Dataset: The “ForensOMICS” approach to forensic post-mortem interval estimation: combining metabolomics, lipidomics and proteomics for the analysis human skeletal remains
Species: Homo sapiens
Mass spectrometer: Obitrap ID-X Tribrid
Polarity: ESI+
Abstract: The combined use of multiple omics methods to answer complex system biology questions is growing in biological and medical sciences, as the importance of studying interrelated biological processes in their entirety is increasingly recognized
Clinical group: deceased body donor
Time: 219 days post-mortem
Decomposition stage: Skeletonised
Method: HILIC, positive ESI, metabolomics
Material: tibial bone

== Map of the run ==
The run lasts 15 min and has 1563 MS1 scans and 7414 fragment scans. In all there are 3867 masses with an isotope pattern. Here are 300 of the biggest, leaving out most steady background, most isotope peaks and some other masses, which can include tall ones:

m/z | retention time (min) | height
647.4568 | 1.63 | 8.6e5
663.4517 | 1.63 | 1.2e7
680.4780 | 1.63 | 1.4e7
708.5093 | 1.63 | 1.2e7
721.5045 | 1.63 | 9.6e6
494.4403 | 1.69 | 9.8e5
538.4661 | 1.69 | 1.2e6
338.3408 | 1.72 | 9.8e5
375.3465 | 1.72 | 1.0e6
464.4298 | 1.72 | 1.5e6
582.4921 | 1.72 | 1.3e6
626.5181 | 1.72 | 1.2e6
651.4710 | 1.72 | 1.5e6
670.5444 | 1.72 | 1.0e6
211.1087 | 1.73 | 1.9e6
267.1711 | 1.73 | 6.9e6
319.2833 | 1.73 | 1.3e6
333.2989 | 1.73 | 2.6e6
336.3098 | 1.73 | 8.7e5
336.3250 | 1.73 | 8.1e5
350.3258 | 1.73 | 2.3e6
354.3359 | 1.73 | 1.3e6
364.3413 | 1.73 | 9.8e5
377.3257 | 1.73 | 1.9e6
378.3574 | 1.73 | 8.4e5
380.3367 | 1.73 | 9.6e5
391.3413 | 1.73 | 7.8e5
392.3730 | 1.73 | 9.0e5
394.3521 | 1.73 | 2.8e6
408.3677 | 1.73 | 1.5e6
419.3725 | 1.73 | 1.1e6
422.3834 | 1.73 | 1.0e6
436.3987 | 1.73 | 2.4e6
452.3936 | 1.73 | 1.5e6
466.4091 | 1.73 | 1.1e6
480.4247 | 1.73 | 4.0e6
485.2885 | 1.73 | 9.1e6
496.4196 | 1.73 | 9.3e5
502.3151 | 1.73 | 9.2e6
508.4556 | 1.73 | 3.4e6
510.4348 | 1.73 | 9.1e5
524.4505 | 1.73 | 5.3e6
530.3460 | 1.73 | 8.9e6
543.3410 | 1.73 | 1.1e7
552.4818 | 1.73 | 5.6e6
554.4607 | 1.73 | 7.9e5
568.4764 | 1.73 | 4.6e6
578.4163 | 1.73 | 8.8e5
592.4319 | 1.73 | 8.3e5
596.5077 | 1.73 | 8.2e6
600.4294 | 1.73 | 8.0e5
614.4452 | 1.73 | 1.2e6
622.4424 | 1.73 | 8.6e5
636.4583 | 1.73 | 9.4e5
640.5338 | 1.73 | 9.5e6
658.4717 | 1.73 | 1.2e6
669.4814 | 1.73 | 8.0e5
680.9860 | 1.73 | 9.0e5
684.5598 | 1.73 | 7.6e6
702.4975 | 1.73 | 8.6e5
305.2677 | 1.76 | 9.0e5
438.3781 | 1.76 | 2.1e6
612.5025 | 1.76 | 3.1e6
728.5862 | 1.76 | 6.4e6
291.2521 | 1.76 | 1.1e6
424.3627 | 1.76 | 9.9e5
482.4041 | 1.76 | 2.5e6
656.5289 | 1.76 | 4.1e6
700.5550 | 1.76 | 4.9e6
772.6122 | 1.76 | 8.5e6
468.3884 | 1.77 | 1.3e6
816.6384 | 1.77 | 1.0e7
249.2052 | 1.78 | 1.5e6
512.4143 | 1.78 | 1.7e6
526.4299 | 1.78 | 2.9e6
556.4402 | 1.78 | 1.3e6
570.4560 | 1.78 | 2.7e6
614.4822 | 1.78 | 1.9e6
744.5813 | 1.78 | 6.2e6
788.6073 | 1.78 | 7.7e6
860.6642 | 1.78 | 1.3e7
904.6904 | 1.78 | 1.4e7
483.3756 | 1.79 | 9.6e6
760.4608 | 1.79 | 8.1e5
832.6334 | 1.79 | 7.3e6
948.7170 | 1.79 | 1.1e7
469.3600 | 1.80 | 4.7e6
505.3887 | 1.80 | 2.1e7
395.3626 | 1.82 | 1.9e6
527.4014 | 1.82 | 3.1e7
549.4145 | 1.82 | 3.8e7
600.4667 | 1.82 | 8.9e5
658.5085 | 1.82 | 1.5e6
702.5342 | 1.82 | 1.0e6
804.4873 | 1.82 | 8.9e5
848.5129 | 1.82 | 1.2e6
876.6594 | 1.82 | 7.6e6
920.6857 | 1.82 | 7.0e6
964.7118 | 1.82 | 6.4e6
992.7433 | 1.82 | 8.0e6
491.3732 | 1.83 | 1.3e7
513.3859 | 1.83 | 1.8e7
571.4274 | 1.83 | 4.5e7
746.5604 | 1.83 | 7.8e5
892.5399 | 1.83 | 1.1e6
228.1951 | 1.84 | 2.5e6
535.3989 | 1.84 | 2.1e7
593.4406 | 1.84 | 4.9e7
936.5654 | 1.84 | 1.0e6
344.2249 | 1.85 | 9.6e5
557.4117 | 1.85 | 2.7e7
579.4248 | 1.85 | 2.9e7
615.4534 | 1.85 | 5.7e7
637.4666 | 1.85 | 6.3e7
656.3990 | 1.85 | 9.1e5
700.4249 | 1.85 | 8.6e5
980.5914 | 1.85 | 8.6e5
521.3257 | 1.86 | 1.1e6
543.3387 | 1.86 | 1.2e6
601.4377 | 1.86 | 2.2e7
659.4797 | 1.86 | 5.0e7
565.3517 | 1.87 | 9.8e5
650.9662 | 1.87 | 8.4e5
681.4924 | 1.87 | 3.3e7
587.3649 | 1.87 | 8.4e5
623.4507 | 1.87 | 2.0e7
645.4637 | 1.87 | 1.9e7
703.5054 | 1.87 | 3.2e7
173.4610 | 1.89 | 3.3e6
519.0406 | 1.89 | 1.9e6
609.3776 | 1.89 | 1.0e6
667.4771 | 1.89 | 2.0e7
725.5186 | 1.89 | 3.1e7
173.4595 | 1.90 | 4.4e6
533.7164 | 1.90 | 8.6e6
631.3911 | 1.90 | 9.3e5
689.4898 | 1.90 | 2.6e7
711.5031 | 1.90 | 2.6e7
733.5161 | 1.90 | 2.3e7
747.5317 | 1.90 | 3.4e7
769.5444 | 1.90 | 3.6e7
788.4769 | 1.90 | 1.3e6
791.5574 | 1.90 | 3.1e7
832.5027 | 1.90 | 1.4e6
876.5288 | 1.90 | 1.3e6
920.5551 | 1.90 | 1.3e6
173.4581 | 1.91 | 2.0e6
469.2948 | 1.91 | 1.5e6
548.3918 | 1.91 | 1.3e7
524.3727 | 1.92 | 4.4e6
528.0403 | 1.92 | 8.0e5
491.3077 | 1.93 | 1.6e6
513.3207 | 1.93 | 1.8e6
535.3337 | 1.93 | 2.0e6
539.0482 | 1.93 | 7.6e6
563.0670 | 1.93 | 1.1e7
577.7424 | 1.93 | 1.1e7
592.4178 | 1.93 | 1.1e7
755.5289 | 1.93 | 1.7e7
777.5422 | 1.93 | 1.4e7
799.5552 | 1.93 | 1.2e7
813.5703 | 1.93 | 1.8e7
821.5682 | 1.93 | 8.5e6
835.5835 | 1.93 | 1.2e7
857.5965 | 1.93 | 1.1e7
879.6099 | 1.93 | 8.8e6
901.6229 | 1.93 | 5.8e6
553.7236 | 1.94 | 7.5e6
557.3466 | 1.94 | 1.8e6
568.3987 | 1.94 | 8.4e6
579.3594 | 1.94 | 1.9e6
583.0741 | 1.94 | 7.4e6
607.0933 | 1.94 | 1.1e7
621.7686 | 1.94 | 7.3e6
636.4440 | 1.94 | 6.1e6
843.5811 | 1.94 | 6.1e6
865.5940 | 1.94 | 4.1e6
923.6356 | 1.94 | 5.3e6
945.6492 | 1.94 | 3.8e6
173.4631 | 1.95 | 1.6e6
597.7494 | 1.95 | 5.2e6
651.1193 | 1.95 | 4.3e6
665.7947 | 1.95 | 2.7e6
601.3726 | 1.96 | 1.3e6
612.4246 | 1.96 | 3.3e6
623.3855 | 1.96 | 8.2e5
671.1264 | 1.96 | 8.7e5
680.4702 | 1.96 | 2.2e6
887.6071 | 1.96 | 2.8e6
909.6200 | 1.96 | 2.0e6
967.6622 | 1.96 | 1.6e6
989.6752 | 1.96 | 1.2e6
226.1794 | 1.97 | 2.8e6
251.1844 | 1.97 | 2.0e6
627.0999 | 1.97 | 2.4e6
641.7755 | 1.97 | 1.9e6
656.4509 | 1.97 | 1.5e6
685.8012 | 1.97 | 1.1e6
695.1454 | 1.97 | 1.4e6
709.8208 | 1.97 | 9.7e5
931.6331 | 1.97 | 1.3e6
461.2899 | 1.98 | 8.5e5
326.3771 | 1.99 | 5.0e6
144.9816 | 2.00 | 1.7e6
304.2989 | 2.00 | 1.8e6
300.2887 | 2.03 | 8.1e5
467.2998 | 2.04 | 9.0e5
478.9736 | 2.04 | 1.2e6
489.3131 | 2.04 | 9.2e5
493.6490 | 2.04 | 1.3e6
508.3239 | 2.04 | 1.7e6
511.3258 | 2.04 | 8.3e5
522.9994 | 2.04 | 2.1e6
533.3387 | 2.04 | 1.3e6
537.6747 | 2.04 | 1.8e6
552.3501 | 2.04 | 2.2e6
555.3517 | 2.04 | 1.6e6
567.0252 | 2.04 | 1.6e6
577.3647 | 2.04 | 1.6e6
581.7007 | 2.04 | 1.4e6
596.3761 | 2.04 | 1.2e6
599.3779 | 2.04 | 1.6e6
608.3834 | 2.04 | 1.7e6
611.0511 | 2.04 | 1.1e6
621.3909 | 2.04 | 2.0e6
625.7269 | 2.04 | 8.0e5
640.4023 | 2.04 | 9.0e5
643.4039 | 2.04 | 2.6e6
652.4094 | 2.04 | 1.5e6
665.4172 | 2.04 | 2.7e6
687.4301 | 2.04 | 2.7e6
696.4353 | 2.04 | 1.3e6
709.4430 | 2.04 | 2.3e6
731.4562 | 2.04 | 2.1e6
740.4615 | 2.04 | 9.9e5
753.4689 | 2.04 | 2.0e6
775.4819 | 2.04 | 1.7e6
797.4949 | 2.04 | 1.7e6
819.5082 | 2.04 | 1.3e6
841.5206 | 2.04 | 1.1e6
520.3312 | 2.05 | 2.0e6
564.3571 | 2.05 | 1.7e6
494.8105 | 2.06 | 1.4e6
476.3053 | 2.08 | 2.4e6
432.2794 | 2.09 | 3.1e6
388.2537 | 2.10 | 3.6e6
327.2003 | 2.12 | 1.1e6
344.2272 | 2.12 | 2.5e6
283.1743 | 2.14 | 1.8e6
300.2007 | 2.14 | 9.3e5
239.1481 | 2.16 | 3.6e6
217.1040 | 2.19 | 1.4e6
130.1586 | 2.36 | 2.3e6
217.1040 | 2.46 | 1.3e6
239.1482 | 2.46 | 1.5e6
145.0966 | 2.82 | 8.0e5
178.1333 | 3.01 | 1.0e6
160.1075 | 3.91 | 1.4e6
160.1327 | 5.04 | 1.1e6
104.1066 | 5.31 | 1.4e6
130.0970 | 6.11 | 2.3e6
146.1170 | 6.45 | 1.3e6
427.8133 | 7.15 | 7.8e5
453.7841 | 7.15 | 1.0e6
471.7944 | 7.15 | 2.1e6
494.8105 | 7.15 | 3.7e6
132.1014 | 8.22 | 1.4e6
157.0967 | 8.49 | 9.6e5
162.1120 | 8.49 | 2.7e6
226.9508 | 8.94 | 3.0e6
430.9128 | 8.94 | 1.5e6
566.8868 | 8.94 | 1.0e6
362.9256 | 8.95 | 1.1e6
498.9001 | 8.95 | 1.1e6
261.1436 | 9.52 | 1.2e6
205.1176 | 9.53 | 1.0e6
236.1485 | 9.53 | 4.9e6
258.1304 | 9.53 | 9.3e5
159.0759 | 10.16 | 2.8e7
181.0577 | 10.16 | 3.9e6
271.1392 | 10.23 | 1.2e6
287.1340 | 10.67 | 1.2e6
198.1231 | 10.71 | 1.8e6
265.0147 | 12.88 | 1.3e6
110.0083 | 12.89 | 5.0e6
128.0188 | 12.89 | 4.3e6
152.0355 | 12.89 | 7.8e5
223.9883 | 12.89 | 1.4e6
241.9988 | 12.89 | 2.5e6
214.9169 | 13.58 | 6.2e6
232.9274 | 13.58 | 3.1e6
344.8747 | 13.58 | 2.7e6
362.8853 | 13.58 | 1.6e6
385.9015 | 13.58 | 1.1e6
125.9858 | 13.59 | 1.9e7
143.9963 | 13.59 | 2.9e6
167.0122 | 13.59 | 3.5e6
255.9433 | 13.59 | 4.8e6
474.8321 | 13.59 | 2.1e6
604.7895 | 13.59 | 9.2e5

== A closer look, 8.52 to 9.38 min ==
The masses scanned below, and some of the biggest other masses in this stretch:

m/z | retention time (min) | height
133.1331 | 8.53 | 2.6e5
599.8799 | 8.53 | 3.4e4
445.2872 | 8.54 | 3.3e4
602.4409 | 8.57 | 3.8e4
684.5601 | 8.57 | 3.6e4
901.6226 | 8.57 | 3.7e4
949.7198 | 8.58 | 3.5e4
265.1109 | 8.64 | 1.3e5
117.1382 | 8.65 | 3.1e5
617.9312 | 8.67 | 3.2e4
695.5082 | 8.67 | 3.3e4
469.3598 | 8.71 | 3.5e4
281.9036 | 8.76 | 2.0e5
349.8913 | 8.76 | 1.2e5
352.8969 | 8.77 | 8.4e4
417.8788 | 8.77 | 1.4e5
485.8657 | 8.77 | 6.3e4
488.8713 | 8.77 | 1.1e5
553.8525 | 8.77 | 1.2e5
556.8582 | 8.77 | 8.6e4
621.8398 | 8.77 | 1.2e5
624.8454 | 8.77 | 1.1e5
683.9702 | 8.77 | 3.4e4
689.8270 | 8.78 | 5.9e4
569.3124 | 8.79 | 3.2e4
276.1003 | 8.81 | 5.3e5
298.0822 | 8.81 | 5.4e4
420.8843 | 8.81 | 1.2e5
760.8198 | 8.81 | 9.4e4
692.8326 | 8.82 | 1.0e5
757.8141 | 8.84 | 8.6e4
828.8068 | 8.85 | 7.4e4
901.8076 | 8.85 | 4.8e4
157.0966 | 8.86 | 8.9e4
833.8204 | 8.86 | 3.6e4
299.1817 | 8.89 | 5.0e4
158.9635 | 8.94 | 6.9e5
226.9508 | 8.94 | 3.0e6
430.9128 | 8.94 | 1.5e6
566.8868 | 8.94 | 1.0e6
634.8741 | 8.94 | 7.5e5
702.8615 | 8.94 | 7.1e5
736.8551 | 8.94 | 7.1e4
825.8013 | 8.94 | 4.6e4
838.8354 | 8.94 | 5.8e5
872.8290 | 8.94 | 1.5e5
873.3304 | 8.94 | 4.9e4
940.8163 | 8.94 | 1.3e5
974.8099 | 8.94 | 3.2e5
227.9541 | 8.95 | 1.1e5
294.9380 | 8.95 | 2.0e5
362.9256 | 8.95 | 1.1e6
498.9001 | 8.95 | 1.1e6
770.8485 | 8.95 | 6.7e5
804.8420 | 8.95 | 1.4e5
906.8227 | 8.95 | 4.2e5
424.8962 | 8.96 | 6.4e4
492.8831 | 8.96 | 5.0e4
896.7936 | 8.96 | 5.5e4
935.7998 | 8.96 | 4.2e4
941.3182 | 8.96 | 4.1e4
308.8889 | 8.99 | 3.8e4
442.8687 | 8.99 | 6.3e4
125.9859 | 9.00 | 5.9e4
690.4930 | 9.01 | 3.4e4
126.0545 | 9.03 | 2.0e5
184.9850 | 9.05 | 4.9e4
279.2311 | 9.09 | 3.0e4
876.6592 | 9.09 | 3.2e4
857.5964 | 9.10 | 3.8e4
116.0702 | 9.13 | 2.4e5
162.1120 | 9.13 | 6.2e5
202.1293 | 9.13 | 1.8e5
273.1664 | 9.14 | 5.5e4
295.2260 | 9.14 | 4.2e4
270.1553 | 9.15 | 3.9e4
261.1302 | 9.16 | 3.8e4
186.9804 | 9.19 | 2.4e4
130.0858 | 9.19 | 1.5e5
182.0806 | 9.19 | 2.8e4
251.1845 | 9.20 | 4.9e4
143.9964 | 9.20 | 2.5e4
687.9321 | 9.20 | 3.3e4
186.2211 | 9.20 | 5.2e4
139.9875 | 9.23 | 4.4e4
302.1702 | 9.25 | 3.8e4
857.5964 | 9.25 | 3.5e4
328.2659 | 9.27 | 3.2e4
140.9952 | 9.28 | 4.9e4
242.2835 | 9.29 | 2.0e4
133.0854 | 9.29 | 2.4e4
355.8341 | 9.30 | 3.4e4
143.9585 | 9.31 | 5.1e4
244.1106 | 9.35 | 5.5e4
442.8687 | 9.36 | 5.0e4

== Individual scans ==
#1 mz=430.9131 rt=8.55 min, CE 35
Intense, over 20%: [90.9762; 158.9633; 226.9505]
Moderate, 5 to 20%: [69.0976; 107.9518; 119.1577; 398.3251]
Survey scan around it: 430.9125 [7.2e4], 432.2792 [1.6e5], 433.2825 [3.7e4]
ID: Likely salt cluster ion.

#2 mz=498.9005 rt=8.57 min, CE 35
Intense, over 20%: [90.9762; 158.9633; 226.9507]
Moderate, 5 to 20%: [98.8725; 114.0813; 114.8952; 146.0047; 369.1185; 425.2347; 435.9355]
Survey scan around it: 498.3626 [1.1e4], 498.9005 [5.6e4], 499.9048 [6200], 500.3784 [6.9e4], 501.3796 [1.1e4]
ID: Likely salt cluster ion.

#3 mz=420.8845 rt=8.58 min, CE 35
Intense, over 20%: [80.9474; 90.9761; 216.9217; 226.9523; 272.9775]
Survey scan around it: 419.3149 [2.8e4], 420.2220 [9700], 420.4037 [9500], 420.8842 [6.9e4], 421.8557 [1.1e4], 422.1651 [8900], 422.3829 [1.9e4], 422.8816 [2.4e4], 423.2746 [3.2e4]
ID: Likely inorganic or metal-containing ion.

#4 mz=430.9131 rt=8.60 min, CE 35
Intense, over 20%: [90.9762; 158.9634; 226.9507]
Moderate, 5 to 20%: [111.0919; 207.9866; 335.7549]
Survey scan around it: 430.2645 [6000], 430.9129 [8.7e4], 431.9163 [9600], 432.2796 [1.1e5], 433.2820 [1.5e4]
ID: Likely salt cluster ion.

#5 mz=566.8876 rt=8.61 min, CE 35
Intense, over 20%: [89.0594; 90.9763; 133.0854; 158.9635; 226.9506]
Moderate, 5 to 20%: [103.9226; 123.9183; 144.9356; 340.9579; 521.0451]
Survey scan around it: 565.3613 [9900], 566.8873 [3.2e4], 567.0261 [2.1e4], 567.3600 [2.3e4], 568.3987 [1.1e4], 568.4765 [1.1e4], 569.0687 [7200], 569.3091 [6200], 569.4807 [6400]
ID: Likely salt cluster ion. The spectrum may be mixed.

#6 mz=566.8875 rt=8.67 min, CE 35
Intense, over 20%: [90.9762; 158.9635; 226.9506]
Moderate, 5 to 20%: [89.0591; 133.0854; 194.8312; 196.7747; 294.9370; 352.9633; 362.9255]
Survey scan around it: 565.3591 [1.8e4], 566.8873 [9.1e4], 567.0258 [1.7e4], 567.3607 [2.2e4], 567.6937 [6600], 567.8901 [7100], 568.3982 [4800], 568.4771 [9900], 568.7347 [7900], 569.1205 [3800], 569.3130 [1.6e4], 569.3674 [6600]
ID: Likely salt cluster ion.

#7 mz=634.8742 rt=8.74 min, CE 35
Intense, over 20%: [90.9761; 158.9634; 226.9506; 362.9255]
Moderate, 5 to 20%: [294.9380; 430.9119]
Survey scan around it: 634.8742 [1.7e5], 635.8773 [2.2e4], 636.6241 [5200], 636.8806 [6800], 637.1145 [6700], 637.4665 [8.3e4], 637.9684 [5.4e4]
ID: Likely salt cluster ion.

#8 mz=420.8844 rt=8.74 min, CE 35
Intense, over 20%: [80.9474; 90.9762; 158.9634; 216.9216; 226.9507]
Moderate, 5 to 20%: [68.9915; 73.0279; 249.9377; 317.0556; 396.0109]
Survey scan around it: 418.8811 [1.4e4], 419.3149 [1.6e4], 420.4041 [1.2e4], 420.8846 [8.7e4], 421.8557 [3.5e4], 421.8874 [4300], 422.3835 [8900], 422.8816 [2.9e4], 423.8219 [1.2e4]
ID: Likely inorganic or metal-containing ion.

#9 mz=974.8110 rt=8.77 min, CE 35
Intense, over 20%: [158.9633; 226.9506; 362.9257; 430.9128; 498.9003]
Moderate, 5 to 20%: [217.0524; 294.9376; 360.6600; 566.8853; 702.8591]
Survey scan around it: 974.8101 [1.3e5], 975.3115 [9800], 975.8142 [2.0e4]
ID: Likely salt cluster ion.

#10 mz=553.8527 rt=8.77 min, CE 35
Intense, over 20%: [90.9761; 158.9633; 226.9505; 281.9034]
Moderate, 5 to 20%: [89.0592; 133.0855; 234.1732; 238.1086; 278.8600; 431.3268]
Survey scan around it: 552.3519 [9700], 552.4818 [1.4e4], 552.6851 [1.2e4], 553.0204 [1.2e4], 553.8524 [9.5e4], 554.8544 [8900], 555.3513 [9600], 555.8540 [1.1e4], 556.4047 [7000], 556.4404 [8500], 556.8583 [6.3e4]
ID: Likely inorganic or metal-containing ion.

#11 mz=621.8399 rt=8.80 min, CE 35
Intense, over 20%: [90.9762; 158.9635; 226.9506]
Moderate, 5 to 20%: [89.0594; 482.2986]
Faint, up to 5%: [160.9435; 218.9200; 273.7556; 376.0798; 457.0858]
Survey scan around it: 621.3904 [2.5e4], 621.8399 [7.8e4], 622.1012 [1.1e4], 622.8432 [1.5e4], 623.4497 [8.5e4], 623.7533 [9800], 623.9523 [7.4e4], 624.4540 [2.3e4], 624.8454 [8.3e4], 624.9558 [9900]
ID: Likely inorganic or metal-containing ion.

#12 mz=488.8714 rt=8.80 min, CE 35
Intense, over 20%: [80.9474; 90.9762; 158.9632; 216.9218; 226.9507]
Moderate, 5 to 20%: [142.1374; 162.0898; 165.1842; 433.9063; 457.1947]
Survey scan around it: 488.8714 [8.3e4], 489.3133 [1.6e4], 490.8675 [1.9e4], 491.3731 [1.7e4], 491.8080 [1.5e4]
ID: Likely inorganic or metal-containing ion.

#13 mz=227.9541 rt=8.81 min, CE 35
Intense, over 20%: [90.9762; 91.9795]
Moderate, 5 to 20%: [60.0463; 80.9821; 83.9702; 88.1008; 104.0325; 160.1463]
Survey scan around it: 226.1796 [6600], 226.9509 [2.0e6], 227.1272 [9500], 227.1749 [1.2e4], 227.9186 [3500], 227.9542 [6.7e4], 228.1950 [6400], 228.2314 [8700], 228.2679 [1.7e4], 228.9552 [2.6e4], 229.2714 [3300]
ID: Likely inorganic or metal-containing ion.

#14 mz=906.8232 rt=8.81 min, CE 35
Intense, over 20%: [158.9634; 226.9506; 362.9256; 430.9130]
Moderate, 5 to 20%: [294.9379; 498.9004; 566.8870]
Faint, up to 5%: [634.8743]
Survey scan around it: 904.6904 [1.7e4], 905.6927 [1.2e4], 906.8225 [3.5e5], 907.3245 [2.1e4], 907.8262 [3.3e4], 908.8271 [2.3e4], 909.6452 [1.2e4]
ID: Likely salt cluster ion.

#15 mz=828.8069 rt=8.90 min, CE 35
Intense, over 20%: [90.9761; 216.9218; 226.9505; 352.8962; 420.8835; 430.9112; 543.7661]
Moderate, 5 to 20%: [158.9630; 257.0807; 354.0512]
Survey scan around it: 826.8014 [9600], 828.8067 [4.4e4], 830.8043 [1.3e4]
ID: Likely salt cluster ion: C11H11O22ClNa13+.

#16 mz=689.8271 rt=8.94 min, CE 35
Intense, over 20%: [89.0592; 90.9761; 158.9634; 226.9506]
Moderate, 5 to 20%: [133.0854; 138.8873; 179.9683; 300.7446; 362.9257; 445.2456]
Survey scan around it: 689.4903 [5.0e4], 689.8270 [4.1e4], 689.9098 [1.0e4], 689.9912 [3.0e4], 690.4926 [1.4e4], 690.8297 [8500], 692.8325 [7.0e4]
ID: Likely inorganic or metal-containing ion. The spectrum may be mixed.

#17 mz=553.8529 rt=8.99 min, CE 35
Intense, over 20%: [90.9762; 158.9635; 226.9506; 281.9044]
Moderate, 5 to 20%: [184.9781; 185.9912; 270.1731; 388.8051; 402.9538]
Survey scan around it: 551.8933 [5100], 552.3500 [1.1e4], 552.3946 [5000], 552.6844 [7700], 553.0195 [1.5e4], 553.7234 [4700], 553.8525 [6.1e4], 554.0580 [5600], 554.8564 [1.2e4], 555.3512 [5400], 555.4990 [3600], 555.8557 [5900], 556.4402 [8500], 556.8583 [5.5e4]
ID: Likely inorganic or metal-containing ion.

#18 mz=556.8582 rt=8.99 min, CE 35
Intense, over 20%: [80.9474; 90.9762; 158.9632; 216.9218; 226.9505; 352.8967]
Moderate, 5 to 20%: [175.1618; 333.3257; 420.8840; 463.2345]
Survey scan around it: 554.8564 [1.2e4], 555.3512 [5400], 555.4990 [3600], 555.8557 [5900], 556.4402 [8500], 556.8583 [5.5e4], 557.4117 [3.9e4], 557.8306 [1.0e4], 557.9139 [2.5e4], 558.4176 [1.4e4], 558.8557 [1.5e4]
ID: Likely inorganic or metal-containing ion.

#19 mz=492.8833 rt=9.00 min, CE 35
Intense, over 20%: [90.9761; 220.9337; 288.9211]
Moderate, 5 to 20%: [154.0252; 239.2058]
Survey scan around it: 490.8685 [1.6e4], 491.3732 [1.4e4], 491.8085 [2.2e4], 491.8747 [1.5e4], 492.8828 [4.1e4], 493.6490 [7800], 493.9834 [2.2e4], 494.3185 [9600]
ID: Likely inorganic or metal-containing ion.

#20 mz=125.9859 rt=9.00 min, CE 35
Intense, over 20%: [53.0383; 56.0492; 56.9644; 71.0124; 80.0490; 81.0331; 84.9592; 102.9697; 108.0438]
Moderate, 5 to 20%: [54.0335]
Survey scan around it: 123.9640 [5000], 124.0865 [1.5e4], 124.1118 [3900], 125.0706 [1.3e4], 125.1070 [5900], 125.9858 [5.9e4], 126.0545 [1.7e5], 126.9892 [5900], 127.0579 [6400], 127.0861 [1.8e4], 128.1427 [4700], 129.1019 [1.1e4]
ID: No confident match or formula. The spectrum may be mixed.

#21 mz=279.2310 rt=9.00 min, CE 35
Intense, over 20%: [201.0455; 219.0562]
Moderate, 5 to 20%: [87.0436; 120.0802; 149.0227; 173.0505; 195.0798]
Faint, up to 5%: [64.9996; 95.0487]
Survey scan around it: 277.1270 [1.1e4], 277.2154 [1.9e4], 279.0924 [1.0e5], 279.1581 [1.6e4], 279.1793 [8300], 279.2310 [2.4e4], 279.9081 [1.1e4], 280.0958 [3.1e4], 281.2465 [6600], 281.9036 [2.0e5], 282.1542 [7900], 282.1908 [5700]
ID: Tentative composition C18H31O2+. Possibly formed in the source. Much of the strong signal is not assigned to this ion. The spectrum may be mixed.

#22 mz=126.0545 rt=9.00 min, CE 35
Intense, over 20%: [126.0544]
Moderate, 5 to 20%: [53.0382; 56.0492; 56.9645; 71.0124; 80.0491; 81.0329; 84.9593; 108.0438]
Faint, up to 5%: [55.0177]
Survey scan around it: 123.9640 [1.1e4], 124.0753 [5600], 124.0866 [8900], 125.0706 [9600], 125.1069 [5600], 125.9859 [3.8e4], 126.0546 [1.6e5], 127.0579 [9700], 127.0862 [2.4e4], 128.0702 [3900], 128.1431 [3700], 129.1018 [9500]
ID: C6H8NO2+; most likely C6H7NO2 as [M+H]+. No structure assigned.
Structure candidates for C6H7NO2 [M+H]+, most likely first:
2-methyl-4H-1,4-oxazepin-5-one, CC1=CNC(=O)C=CO1 5%
5-hydroxy-2-methyl-3H-pyridin-4-one, CC1=NC=C(O)C(=O)C1 4%
5-hydroxy-6-methyl-3H-pyridin-4-one, CC1=C(O)C(=O)CC=N1 3%
other 88%
Peak formulas, by exact mass:
53.0382 = C4H5+
55.0177 = C3H3O+
56.0492 = C3H6N+
71.0124 = C3H3O2+
80.0491 = C5H6N+
81.0329 = C5H5O+
108.0438 = C6H6NO+
126.0544 = C6H8NO2+ (precursor)

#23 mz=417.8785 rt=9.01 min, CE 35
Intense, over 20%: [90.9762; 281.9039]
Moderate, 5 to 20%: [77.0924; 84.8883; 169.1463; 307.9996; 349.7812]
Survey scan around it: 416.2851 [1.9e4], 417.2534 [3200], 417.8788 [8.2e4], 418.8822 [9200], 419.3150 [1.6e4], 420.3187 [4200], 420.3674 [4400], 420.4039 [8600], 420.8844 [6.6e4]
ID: Likely inorganic or metal-containing ion.

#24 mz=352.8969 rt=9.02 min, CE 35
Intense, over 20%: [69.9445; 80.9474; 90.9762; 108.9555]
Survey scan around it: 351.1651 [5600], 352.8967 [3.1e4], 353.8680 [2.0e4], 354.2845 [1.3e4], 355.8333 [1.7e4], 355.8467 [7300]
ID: Likely inorganic or metal-containing ion.

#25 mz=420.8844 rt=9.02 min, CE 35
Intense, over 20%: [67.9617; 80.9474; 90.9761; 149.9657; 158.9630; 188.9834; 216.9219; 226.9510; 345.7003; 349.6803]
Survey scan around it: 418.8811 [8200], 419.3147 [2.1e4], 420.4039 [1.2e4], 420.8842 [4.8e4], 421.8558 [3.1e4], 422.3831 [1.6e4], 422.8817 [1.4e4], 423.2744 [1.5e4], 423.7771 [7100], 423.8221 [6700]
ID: Likely inorganic or metal-containing ion.

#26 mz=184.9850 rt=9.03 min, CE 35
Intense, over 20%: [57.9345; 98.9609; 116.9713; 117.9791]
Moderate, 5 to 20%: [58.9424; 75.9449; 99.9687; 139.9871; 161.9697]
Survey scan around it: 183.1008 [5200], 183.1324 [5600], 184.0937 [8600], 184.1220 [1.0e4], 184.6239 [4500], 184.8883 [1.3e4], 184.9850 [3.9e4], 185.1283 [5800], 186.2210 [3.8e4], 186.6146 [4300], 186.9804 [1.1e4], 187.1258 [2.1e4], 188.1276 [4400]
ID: Likely inorganic or metal-containing ion.

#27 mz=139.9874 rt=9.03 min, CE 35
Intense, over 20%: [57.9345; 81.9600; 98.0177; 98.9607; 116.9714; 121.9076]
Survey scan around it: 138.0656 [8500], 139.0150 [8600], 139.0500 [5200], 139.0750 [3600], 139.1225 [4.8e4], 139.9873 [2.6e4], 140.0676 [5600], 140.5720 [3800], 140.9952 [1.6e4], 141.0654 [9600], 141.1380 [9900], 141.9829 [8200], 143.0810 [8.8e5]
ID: Likely inorganic or metal-containing ion.

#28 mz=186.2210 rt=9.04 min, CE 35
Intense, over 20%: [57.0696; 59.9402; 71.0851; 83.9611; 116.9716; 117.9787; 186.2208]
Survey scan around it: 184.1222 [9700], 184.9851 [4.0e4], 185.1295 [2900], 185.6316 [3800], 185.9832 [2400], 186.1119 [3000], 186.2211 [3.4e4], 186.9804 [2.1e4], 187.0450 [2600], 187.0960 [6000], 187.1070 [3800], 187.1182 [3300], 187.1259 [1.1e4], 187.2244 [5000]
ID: Ion formula C12H28N+; adduct and structure open.

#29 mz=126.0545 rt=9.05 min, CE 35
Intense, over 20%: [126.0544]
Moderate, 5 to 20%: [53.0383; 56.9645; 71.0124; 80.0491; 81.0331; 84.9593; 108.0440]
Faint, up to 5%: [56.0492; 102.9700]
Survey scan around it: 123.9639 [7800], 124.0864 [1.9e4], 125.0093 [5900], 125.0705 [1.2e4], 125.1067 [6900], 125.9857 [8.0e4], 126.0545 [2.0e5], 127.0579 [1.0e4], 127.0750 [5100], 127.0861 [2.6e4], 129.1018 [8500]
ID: C6H8NO2+; most likely C6H7NO2 as [M+H]+. No structure assigned.
Structure candidates for C6H7NO2 [M+H]+, most likely first:
7-methyl-4H-1,4-oxazepin-5-one, CC1=CC(=O)NC=CO1 9%
2-methyl-4H-1,4-oxazepin-5-one, CC1=CNC(=O)C=CO1 6%
Cc1occc(=O)c1N (in silico) 4%
2-methyl-1,4-oxazepin-6-ol, CC1=CN=CC(O)=CO1 3%
Cc1c(N)occc1=O (in silico) 3%
other 75%
Peak formulas, by exact mass:
53.0383 = C4H5+
56.0492 = C3H6N+
71.0124 = C3H3O2+
80.0491 = C5H6N+
81.0331 = C5H5O+
108.0440 = C6H6NO+
126.0544 = C6H8NO2+ (precursor)

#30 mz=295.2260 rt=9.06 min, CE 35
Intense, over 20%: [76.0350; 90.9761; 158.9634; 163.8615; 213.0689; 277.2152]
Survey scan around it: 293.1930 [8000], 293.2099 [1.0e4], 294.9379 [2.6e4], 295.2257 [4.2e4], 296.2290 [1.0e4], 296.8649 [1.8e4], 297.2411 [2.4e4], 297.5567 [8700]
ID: Tentative composition C18H31O3+. This scan alone may not settle the call. Much of the strong signal is not assigned to this ion.

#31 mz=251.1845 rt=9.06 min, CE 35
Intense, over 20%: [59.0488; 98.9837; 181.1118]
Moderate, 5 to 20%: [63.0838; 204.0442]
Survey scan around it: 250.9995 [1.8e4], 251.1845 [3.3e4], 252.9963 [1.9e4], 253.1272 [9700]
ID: Tentative composition C12H27O5+. Much of the strong signal is not assigned to this ion.

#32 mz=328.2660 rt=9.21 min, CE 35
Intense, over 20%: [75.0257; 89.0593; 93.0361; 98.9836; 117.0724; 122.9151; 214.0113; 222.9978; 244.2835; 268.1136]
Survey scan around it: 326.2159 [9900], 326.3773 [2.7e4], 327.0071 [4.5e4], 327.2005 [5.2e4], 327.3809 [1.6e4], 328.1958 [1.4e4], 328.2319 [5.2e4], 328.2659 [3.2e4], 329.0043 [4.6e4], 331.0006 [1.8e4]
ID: No annotation. The spectrum may be mixed.

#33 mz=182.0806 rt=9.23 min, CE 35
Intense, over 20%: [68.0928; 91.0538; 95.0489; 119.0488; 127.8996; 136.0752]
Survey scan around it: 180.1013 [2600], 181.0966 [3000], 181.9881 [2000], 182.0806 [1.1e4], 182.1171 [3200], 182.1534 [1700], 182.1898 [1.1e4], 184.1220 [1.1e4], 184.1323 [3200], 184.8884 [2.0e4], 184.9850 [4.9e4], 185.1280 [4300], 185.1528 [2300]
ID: [M+H]+ of C9H11NO3, probably Tyrosine, NC(Cc1ccc(O)cc1)C(=O)O. The spectrum may be mixed.
Structure candidates for C9H11NO3 [M+H]+, most likely first:
Tyrosine, NC(Cc1ccc(O)cc1)C(=O)O 72%
other 28%
Peak formulas, by exact mass:
91.0538 = C7H7+ benzyl/tropylium
95.0489 = C6H7O+
119.0488 = C8H7O+
136.0752 = C8H10NO+ tyrosine immonium

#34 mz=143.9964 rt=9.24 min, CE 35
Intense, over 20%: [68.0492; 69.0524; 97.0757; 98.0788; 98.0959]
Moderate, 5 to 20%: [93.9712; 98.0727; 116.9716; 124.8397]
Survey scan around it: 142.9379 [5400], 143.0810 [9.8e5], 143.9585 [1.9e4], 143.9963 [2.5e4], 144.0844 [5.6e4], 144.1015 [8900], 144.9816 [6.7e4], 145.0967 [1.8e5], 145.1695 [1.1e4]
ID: No annotation. The spectrum may be mixed.

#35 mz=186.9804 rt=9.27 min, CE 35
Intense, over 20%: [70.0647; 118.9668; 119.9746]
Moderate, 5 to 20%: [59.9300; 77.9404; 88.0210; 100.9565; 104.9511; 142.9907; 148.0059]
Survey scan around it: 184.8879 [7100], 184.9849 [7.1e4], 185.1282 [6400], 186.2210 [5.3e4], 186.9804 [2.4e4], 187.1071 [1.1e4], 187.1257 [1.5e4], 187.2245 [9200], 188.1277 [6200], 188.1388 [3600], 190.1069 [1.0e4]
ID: Likely inorganic or metal-containing ion. The spectrum may be mixed.

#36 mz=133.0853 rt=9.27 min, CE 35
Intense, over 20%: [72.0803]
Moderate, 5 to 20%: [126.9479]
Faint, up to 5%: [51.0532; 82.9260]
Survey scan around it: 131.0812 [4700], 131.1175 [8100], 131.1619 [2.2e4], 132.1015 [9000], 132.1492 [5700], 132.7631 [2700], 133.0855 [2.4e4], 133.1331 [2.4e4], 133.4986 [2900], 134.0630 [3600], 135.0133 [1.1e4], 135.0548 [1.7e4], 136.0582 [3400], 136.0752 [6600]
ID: Tentative composition C6H13O3+. Much of the strong signal is not assigned to this ion. The spectrum may be mixed.

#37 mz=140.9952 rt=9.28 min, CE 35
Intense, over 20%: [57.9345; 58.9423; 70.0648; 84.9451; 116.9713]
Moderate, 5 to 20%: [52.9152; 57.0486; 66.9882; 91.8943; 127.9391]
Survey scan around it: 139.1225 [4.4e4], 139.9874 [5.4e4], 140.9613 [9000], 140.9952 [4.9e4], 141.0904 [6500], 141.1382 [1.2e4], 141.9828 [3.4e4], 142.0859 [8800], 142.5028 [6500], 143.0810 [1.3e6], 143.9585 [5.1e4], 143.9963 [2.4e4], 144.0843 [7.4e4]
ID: Likely inorganic or metal-containing ion.

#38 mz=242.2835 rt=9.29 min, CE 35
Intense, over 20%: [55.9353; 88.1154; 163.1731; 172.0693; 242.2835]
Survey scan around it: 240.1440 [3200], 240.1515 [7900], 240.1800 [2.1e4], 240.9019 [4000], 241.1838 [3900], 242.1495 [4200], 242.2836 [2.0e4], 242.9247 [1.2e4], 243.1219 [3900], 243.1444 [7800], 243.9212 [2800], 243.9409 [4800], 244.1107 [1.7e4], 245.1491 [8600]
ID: Tentative composition C16H36N+. Much of the strong signal is not assigned to this ion.

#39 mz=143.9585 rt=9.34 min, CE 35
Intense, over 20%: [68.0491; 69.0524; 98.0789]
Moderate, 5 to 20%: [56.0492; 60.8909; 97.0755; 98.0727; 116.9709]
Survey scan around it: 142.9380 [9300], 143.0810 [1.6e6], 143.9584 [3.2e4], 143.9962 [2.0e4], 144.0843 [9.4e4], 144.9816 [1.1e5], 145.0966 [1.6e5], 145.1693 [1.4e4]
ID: Not annotated. The spectrum may be mixed.

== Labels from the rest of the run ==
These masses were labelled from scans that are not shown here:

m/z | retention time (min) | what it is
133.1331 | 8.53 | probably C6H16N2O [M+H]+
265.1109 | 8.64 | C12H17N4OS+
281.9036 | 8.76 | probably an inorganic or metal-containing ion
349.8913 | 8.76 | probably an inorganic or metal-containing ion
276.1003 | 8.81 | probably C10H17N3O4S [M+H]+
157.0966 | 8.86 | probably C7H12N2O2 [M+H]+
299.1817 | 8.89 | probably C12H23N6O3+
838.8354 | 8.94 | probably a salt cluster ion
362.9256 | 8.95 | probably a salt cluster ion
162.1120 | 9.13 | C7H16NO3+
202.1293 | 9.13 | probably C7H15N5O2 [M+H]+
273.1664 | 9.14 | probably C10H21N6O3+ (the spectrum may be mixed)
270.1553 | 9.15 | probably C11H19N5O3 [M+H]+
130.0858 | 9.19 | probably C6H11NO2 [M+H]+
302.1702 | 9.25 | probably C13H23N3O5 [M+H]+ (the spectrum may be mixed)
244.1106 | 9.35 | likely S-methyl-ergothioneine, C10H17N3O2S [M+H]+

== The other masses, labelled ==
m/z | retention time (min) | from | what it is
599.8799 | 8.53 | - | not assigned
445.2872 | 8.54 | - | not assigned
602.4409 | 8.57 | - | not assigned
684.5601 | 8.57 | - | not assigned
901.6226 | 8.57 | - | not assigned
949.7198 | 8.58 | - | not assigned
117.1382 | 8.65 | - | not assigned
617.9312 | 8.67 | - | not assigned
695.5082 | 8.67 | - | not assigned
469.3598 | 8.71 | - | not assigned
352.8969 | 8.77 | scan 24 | probably an inorganic or metal-containing ion
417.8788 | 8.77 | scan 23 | probably an inorganic or metal-containing ion
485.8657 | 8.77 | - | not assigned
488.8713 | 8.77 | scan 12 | probably an inorganic or metal-containing ion
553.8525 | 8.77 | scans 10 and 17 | probably an inorganic or metal-containing ion
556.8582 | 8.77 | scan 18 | probably an inorganic or metal-containing ion
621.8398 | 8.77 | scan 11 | probably an inorganic or metal-containing ion
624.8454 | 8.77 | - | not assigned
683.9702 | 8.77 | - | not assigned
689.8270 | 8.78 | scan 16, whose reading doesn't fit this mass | not assigned
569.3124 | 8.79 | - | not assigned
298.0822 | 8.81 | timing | probably [M+Na]+ of the molecule that gives 276.1003 (C10H17N3O4S)
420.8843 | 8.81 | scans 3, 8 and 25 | probably an inorganic or metal-containing ion
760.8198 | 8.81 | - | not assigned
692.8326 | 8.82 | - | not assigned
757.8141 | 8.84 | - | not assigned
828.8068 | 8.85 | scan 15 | probably a salt cluster ion
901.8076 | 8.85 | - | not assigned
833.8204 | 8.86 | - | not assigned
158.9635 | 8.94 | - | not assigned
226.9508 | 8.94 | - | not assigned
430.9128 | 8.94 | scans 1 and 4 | probably a salt cluster ion
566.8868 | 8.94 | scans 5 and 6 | probably a salt cluster ion
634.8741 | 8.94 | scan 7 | probably a salt cluster ion
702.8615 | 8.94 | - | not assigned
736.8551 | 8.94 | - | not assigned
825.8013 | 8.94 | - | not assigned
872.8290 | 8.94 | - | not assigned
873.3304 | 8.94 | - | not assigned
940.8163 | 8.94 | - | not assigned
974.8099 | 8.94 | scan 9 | probably a salt cluster ion
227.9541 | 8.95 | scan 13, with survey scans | probably an isotope peak of 226.9508
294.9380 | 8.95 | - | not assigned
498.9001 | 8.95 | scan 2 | probably a salt cluster ion
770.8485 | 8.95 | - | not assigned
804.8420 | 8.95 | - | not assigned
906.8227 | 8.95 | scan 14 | probably a salt cluster ion
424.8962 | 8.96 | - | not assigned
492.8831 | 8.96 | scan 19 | probably an inorganic or metal-containing ion
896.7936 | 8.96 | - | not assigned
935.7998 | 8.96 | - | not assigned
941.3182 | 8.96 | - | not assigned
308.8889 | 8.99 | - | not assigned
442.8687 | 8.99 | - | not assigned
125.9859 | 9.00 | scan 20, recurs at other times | not assigned (perhaps background, or a peak's tail)
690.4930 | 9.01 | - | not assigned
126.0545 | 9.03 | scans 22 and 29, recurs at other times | probably C6H7NO2 [M+H]+ (perhaps background, or a peak's tail)
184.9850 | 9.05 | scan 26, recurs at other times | probably an inorganic or metal-containing ion (perhaps background, or a peak's tail)
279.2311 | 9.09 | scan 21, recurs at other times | tentatively C18H31O2+ (the spectrum may be mixed) (perhaps background, or a peak's tail)
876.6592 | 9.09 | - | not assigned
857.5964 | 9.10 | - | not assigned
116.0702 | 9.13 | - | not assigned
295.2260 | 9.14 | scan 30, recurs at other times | tentatively C18H31O3+ (the spectrum may be mixed) (perhaps background, or a peak's tail)
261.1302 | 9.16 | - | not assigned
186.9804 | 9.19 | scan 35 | probably an inorganic or metal-containing ion
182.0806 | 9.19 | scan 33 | likely Tyrosine, C9H11NO3 [M+H]+ (the spectrum may be mixed)
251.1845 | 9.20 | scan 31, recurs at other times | tentatively C12H27O5+ (the spectrum may be mixed) (perhaps background, or a peak's tail)
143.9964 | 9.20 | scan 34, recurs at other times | not assigned (perhaps background, or a peak's tail)
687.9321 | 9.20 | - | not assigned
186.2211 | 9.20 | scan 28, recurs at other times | probably C12H28N+ (perhaps background, or a peak's tail)
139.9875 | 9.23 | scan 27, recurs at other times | probably an inorganic or metal-containing ion (perhaps background, or a peak's tail)
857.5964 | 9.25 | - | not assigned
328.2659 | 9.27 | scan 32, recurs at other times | not assigned (perhaps background, or a peak's tail)
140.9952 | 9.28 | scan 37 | probably an inorganic or metal-containing ion
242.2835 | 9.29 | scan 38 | tentatively C16H36N+ (the spectrum may be mixed)
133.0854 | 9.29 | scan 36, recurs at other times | tentatively C6H13O3+ (the spectrum may be mixed) (perhaps background, or a peak's tail)
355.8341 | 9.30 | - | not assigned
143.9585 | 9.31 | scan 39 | not assigned
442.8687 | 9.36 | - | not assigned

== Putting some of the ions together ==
- At 8.81 min, 2 masses probably come from one molecule, C10H17N3O4S: 276.1003 [M+H]+ and 298.0822 [M+Na]+.